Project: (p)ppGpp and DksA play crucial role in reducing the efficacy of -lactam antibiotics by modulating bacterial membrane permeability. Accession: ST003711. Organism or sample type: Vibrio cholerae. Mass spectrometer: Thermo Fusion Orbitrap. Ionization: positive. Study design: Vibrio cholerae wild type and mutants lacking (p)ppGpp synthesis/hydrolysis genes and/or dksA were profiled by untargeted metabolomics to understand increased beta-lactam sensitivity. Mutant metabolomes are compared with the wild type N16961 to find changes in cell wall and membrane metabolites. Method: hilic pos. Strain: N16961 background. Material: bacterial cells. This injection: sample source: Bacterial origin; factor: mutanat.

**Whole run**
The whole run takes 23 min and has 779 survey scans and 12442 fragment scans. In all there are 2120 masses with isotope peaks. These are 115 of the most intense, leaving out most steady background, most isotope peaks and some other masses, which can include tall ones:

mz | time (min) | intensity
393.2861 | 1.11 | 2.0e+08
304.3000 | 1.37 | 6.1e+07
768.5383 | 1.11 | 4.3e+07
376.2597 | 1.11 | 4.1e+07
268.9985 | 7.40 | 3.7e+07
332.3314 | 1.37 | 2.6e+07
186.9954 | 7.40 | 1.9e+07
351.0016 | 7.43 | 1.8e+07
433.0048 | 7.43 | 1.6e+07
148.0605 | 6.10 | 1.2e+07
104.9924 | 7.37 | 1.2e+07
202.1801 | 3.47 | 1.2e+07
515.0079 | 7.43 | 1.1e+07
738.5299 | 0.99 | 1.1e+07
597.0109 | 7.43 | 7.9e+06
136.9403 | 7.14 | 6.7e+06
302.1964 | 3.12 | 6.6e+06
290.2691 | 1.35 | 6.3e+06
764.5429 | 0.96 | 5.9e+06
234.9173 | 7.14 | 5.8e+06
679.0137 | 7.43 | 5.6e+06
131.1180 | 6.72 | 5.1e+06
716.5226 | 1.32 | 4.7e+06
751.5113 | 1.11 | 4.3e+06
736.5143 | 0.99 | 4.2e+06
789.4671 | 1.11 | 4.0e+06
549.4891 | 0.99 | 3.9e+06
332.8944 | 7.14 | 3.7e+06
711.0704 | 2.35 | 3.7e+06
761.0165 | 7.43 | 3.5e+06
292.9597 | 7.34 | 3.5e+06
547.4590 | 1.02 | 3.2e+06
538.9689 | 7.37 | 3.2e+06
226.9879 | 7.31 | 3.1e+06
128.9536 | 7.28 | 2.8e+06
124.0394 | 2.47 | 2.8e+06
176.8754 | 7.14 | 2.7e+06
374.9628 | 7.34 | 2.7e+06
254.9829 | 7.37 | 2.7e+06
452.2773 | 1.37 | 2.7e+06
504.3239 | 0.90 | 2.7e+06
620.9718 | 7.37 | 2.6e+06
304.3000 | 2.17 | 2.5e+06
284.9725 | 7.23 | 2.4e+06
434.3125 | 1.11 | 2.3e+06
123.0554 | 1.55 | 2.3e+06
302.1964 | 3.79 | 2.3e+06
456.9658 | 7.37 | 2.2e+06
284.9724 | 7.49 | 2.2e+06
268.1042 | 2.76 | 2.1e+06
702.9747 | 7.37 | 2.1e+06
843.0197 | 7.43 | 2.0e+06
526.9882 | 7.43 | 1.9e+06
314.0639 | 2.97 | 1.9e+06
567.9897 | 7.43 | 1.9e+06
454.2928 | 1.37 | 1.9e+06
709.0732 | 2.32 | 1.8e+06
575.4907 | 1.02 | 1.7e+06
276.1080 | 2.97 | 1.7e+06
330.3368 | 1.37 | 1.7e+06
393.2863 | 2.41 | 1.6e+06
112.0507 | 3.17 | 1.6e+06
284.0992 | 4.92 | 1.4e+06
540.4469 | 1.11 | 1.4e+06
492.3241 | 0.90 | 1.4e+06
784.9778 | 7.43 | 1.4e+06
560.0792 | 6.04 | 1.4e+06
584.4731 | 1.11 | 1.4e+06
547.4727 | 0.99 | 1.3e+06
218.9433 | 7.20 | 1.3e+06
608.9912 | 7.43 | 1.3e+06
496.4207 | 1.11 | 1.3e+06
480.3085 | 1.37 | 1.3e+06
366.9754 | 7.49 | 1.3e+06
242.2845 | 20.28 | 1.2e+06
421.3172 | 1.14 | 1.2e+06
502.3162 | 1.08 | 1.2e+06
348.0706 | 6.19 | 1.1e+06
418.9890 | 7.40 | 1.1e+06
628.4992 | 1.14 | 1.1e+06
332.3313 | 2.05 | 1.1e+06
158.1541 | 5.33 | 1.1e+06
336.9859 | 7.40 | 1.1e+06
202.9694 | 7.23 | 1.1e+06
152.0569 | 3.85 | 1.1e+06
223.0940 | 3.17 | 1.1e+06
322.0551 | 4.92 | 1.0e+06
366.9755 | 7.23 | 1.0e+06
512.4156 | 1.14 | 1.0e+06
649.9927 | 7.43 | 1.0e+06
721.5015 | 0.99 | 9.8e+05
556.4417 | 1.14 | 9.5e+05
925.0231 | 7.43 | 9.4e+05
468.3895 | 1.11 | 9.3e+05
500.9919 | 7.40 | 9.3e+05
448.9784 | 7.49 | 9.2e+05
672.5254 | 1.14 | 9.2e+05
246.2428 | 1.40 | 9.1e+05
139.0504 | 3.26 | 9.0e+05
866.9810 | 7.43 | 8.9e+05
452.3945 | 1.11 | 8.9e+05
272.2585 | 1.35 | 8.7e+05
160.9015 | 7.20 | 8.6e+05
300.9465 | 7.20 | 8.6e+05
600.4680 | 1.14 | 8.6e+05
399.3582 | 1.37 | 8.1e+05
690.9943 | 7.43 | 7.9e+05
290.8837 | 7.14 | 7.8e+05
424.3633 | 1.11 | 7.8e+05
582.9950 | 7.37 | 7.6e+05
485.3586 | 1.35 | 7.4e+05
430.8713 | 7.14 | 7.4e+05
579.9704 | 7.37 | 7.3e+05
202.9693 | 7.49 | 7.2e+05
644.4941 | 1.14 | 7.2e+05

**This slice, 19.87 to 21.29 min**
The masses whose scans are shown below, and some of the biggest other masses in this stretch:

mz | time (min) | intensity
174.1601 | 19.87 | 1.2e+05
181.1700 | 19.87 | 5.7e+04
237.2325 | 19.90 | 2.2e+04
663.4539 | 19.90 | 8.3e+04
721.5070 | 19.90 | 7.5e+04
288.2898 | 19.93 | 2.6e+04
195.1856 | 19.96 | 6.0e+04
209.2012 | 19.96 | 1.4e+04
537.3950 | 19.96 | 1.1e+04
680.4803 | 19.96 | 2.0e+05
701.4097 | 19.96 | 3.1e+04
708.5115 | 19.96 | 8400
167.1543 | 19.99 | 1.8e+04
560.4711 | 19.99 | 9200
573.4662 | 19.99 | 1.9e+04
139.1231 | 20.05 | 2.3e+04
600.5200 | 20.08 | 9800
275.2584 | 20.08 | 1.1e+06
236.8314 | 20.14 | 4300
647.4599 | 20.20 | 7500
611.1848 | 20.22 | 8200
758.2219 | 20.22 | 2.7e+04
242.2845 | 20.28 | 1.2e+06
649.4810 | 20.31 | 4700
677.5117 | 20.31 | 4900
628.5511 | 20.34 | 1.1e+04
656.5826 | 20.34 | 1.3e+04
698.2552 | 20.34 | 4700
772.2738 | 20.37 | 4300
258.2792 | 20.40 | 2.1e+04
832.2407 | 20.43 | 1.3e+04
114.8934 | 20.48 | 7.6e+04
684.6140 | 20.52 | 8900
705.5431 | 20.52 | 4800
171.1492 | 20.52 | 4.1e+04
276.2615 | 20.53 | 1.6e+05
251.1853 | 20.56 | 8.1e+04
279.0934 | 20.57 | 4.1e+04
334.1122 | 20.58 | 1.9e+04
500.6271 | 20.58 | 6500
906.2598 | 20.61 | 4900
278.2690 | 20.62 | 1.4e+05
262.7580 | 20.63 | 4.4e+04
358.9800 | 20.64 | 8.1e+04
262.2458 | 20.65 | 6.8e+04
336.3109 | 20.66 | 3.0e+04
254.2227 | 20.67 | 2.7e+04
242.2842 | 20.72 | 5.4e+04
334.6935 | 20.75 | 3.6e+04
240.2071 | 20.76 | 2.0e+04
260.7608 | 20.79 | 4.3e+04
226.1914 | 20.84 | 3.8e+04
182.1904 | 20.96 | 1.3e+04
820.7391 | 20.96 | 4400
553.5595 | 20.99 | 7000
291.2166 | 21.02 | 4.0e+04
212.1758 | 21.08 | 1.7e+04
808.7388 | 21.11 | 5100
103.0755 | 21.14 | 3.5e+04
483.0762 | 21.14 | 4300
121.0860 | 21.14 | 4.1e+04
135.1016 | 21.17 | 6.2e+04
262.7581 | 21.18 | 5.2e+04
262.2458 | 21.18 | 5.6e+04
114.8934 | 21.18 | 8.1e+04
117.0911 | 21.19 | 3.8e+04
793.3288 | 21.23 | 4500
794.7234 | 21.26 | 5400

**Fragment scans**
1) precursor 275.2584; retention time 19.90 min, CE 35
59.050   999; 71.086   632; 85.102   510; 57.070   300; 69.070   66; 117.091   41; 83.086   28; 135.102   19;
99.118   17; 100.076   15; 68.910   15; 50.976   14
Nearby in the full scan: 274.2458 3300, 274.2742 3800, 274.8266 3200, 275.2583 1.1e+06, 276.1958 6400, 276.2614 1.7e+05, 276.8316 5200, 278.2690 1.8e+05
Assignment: Ion C16H35O3+, likely [M+H]+ of C16H34O3; structure open. Confidence 0.99.
Ranked candidates for C16H34O3 [M+H]+: 1-(1-decoxypropan-2-yloxy)propan-2-ol, CCCCCCCCCCOCC(C)OCC(C)O, p=11% | CC(C)CCCC(C)CCOCC(C)OCC(C)O (in silico), p=8% | other, p=81%
Peaks: 57.070 = C4H9+ | 59.050 = C3H7O+ | 69.070 = C5H9+ | 71.086 = C5H11+ | 85.102 = C6H13+ | 117.091 = C6H13O2+

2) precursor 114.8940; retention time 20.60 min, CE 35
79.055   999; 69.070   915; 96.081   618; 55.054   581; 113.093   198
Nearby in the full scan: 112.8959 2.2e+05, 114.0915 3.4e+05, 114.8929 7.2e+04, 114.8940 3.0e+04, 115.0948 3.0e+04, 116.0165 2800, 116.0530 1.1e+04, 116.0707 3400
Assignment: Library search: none. Formula: undetermined.

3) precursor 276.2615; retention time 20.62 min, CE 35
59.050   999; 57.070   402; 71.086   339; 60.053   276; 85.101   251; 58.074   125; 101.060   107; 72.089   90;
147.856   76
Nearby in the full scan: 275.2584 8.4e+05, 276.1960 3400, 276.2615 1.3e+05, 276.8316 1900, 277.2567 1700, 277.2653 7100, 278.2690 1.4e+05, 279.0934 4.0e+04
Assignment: Ion C16H35O3+, likely [M+H]+ of C16H34O3; structure open. What was isolated is the M+1 isotope of that ion. Confidence 0.92.

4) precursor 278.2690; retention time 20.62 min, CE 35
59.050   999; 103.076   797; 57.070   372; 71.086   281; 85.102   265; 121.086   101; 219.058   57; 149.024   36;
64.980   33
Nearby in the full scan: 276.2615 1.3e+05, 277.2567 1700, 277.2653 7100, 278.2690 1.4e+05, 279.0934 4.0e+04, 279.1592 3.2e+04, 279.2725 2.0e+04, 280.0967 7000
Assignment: Tentatively 1-[2-(2-methoxyethoxy)ethoxy]decane, CCCCCCCCCCOCCOCCOC or a related isomer (C15H32O3, [M+NH4]+). Confidence 0.52.
Peaks: 57.070 = C4H9+ | 59.050 = C3H7O+ | 71.086 = C5H11+ | 85.102 = C6H13+ | 103.076 = C5H11O2+ | 121.086 = C5H13O3+

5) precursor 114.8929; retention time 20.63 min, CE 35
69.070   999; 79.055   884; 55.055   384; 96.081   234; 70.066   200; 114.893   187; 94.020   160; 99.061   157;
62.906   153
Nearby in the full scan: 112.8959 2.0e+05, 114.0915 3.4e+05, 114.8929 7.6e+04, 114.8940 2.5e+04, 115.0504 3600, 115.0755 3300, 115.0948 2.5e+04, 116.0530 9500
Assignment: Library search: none. Formula: undetermined.

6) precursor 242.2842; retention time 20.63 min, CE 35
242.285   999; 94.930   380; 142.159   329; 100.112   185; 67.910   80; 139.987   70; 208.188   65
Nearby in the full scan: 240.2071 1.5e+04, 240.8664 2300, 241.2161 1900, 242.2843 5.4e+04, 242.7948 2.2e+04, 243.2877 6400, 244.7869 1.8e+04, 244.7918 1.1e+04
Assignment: The ion is C16H36N+.

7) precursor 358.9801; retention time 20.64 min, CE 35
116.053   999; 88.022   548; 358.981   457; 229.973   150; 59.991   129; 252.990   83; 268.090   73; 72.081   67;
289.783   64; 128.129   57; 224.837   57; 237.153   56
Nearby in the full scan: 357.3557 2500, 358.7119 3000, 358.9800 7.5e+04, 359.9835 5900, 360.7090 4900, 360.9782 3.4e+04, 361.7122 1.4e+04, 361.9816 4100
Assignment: Likely aluminium adduct ion: AlC15H8O7S+. Confidence 0.62.

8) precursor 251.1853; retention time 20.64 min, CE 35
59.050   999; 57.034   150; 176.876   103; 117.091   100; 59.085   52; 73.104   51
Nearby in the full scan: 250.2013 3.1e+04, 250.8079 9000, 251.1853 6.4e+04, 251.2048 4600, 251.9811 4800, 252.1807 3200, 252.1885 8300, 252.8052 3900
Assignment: [M+H]+ of C12H26O5; best candidate, uncertain: Tetrapropylene glycol, CC(O)COC(C)COC(C)COC(C)CO. Confidence 0.53.
Ranked candidates for C12H26O5 [M+H]+: Tetrapropylene glycol, CC(O)COC(C)COC(C)COC(C)CO, p=53% | CC(O)COC(C)COCC(C)OCC(C)O, p=6% | 1-[2-[2-(2-hydroxypropoxy)propoxy]propoxy]propan-2-ol, CC(O)COCC(C)OCC(C)OCC(C)O, p=5% | CC(O)COCC(C)OC(C)COCC(C)O, p=5% | 3-[3-[3-(3-hydroxypropoxy)propoxy]propoxy]propan-1-ol, OCCCOCCCOCCCOCCCO, p=5% | other, p=26%
Peaks: 57.034 = C3H5O+ | 59.050 = C3H7O+ | 59.085 = C4H11+ | 117.091 = C6H13O2+

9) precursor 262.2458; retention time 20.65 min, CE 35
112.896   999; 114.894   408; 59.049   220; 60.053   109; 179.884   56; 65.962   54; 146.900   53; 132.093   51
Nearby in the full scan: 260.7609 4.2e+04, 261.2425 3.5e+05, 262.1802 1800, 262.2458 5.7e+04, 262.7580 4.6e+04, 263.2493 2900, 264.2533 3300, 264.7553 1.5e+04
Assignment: The ion is C15H33O3+. What was isolated is the M+1 isotope of that ion.

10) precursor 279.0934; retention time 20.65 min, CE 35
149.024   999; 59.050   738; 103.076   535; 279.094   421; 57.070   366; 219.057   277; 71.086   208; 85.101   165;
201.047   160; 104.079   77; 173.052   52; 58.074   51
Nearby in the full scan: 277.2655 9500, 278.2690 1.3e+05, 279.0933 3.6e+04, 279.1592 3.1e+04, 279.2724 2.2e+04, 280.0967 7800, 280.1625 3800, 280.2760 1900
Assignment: Tentative composition C18H16OP+. The spectrum may be mixed.

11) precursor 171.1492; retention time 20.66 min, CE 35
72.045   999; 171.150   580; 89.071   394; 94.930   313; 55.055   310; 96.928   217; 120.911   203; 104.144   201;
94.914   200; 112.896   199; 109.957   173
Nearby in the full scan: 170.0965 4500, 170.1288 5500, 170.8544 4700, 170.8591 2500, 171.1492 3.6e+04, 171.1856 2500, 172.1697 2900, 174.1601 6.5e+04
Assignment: Ion C9H19N2O+, likely [M+H]+ of C9H18N2O; structure open. A better scan would help confirm this. Confidence 0.89.
Ranked candidates for C9H18N2O [M+H]+: 3-Cyclohexyl-1,1-dimethylurea, CN(C)C(=O)NC1CCCCC1, p=35% | other, p=65%
Peaks: 55.055 = C4H7+ | 72.045 = C3H6NO+ (loss of C6H13N) | 89.071 = C3H9N2O+ (loss of C6H10) | 171.150 = C9H19N2O+ (precursor)

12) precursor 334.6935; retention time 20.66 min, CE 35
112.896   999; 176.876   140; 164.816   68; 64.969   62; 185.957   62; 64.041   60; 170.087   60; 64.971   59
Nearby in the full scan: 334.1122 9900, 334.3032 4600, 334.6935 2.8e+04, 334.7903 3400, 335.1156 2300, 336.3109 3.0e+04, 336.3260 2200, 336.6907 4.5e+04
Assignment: Reads as inorganic or metal-containing ion. Confidence 0.65.

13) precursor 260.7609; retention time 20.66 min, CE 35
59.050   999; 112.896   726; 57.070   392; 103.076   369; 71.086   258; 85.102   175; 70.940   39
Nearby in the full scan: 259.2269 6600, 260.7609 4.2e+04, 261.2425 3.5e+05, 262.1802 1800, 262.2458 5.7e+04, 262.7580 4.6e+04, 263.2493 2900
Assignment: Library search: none. Formula: undetermined. The spectrum may be mixed.

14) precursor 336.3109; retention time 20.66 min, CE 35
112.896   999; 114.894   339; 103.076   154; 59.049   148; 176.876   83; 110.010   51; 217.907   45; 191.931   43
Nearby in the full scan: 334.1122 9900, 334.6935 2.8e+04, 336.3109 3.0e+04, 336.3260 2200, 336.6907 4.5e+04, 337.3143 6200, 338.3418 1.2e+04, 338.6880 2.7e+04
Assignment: Tentative composition C18H42NO4+. A better scan would help confirm this. Some main peaks are unassigned, so the spectrum may be mixed. The spectrum may be mixed.

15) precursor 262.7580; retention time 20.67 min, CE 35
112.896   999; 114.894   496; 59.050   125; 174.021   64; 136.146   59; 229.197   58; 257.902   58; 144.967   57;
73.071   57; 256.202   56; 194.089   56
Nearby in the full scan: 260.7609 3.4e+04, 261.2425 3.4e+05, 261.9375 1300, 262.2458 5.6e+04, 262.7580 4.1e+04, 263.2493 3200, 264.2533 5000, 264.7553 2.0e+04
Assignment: Reads as inorganic or metal-containing ion. A better scan would help confirm this. Confidence 0.78. The spectrum may be mixed.

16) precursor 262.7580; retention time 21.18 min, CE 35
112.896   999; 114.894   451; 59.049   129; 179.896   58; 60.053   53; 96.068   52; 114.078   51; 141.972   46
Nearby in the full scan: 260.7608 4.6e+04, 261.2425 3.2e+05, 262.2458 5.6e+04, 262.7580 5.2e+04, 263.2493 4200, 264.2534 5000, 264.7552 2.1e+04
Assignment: Reads as inorganic or metal-containing ion. A better scan would help confirm this. Confidence 0.78. The spectrum may be mixed.

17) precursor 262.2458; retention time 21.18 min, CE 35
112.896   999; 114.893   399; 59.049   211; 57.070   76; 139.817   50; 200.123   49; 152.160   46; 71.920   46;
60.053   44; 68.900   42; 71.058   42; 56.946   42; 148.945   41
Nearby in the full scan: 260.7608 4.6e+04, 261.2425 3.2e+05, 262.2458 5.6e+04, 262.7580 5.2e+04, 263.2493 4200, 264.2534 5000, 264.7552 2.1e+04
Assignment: The ion is C15H33O3+. What was isolated is the M+1 isotope of that ion.

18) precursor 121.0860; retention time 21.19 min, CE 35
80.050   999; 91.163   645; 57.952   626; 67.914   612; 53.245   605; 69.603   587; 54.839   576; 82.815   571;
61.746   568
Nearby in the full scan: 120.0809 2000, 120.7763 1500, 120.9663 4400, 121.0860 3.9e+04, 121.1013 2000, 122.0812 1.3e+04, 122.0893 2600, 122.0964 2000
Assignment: Tentative composition C5H13O3+. Some main peaks are unassigned, so the spectrum may be mixed.

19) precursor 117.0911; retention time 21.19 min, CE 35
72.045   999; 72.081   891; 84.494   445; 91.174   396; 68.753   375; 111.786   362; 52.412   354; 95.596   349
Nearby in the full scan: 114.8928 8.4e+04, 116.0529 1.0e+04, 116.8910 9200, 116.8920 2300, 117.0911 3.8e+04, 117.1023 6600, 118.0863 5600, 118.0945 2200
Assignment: Ion C6H13O2+, likely [M+H]+ of C6H12O2; structure open. Some main peaks are unassigned, so the spectrum may be mixed.

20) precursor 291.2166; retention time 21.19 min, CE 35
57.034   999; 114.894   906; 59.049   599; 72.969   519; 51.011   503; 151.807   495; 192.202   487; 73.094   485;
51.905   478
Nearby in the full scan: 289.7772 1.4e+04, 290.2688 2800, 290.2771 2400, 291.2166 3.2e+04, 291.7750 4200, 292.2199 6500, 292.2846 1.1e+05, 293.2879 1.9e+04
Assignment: Tentative composition C15H31O5+. Some main peaks are unassigned, so the spectrum may be mixed.

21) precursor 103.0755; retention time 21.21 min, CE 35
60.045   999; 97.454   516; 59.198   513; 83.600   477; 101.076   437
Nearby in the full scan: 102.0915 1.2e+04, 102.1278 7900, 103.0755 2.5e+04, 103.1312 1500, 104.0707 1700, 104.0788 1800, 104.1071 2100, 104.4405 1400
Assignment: The ion is C5H11O2+. A better scan would help confirm this. Some main peaks are unassigned, so the spectrum may be mixed.

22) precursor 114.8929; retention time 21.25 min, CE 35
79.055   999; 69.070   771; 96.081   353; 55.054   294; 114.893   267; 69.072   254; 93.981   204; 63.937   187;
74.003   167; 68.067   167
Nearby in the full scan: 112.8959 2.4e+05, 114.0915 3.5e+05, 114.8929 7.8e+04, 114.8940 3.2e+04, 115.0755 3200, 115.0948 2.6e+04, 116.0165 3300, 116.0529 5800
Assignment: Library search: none. Formula: undetermined.

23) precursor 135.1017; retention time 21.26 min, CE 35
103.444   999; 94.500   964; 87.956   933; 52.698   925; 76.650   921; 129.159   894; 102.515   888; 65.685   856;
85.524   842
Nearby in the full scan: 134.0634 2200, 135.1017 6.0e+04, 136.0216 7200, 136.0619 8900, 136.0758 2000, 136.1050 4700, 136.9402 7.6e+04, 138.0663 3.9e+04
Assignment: The ion is C6H15O3+. A better scan would help confirm this. Some main peaks are unassigned, so the spectrum may be mixed.

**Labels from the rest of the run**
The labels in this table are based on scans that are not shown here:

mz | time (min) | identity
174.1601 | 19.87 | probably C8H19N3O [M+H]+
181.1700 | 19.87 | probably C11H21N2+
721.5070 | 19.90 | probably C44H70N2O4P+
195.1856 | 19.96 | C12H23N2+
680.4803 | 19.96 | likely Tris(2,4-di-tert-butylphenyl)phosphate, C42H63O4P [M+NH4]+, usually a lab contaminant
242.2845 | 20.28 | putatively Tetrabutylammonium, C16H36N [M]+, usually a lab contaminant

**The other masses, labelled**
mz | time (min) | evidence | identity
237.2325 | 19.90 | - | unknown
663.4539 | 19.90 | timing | probably [M+H]+ of the molecule that gives 680.4803 (likely Tris(2,4-di-tert-butylphenyl)phosphate), usually a lab contaminant
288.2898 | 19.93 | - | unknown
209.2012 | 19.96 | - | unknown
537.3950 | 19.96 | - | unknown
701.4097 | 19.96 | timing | probably [M+K]+ of the molecule that gives 680.4803 (likely Tris(2,4-di-tert-butylphenyl)phosphate), usually a lab contaminant
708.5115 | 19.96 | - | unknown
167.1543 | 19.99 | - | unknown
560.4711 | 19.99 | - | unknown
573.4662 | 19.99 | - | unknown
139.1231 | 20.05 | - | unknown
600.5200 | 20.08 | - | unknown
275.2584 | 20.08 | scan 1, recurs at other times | probably C16H34O3 [M+H]+ (perhaps background, or a peak's tail)
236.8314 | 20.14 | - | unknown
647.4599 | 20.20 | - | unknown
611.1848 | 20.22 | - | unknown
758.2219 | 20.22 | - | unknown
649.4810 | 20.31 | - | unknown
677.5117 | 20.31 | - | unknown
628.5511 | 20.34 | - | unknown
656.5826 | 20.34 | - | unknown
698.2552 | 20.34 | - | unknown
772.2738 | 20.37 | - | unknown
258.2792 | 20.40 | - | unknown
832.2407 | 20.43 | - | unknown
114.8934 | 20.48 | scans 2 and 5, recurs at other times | unknown (perhaps background, or a peak's tail)
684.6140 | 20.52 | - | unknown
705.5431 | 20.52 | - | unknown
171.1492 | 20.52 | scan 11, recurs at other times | probably C9H18N2O [M+H]+ (perhaps background, or a peak's tail)
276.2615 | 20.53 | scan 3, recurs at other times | perhaps an isotope peak of C16H35O3+ (perhaps background, or a peak's tail)
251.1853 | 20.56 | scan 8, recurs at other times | tentatively Tetrapropylene glycol, C12H26O5 [M+H]+, usually a lab contaminant (perhaps background, or a peak's tail)
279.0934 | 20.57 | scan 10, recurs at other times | tentatively C18H16OP+ (the spectrum may be mixed) (perhaps background, or a peak's tail)
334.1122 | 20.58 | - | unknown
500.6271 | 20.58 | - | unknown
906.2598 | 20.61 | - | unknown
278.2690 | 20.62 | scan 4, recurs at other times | tentatively 1-[2-(2-methoxyethoxy)ethoxy]decane or an isomer, C15H32O3 [M+NH4]+, usually a lab contaminant (perhaps background, or a peak's tail)
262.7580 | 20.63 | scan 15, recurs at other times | probably an inorganic or metal-containing ion (perhaps background, or a peak's tail)
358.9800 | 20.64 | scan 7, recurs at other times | probably an aluminium adduct ion (perhaps background, or a peak's tail)
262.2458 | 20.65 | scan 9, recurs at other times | perhaps an isotope peak of C15H33O3+ (perhaps background, or a peak's tail)
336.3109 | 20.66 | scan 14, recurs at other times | tentatively C18H42NO4+ (the spectrum may be mixed) (perhaps background, or a peak's tail)
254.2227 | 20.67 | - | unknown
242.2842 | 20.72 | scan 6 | probably C16H36N+
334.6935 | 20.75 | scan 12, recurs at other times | probably an inorganic or metal-containing ion (perhaps background, or a peak's tail)
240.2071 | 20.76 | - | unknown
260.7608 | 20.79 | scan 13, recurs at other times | unknown (perhaps background, or a peak's tail)
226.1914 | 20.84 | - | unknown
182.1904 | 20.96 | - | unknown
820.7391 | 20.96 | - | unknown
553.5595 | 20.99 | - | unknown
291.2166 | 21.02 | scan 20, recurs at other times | tentatively C15H31O5+ (the spectrum may be mixed) (perhaps background, or a peak's tail)
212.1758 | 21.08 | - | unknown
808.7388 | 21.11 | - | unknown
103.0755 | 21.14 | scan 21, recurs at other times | probably C5H11O2+ (the spectrum may be mixed) (perhaps background, or a peak's tail)
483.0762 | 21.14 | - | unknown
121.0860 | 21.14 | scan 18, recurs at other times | tentatively C5H13O3+ (the spectrum may be mixed) (perhaps background, or a peak's tail)
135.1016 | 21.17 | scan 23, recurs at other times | probably C6H15O3+ (the spectrum may be mixed) (perhaps background, or a peak's tail)
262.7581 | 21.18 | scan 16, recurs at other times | probably an inorganic or metal-containing ion (perhaps background, or a peak's tail)
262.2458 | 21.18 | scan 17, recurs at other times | perhaps an isotope peak of C15H33O3+ (perhaps background, or a peak's tail)
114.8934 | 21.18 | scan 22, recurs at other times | unknown (perhaps background, or a peak's tail)
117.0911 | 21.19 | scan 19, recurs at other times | probably C6H12O2 [M+H]+ (the spectrum may be mixed) (perhaps background, or a peak's tail)
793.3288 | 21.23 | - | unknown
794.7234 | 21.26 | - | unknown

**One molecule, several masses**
- At 19.96 min, 3 masses probably come from one molecule, likely Tris(2,4-di-tert-butylphenyl)phosphate (C42H63O4P), usually a lab contaminant: 680.4803 [M+NH4]+, 663.4539 [M+H]+ and 701.4097 [M+K]+.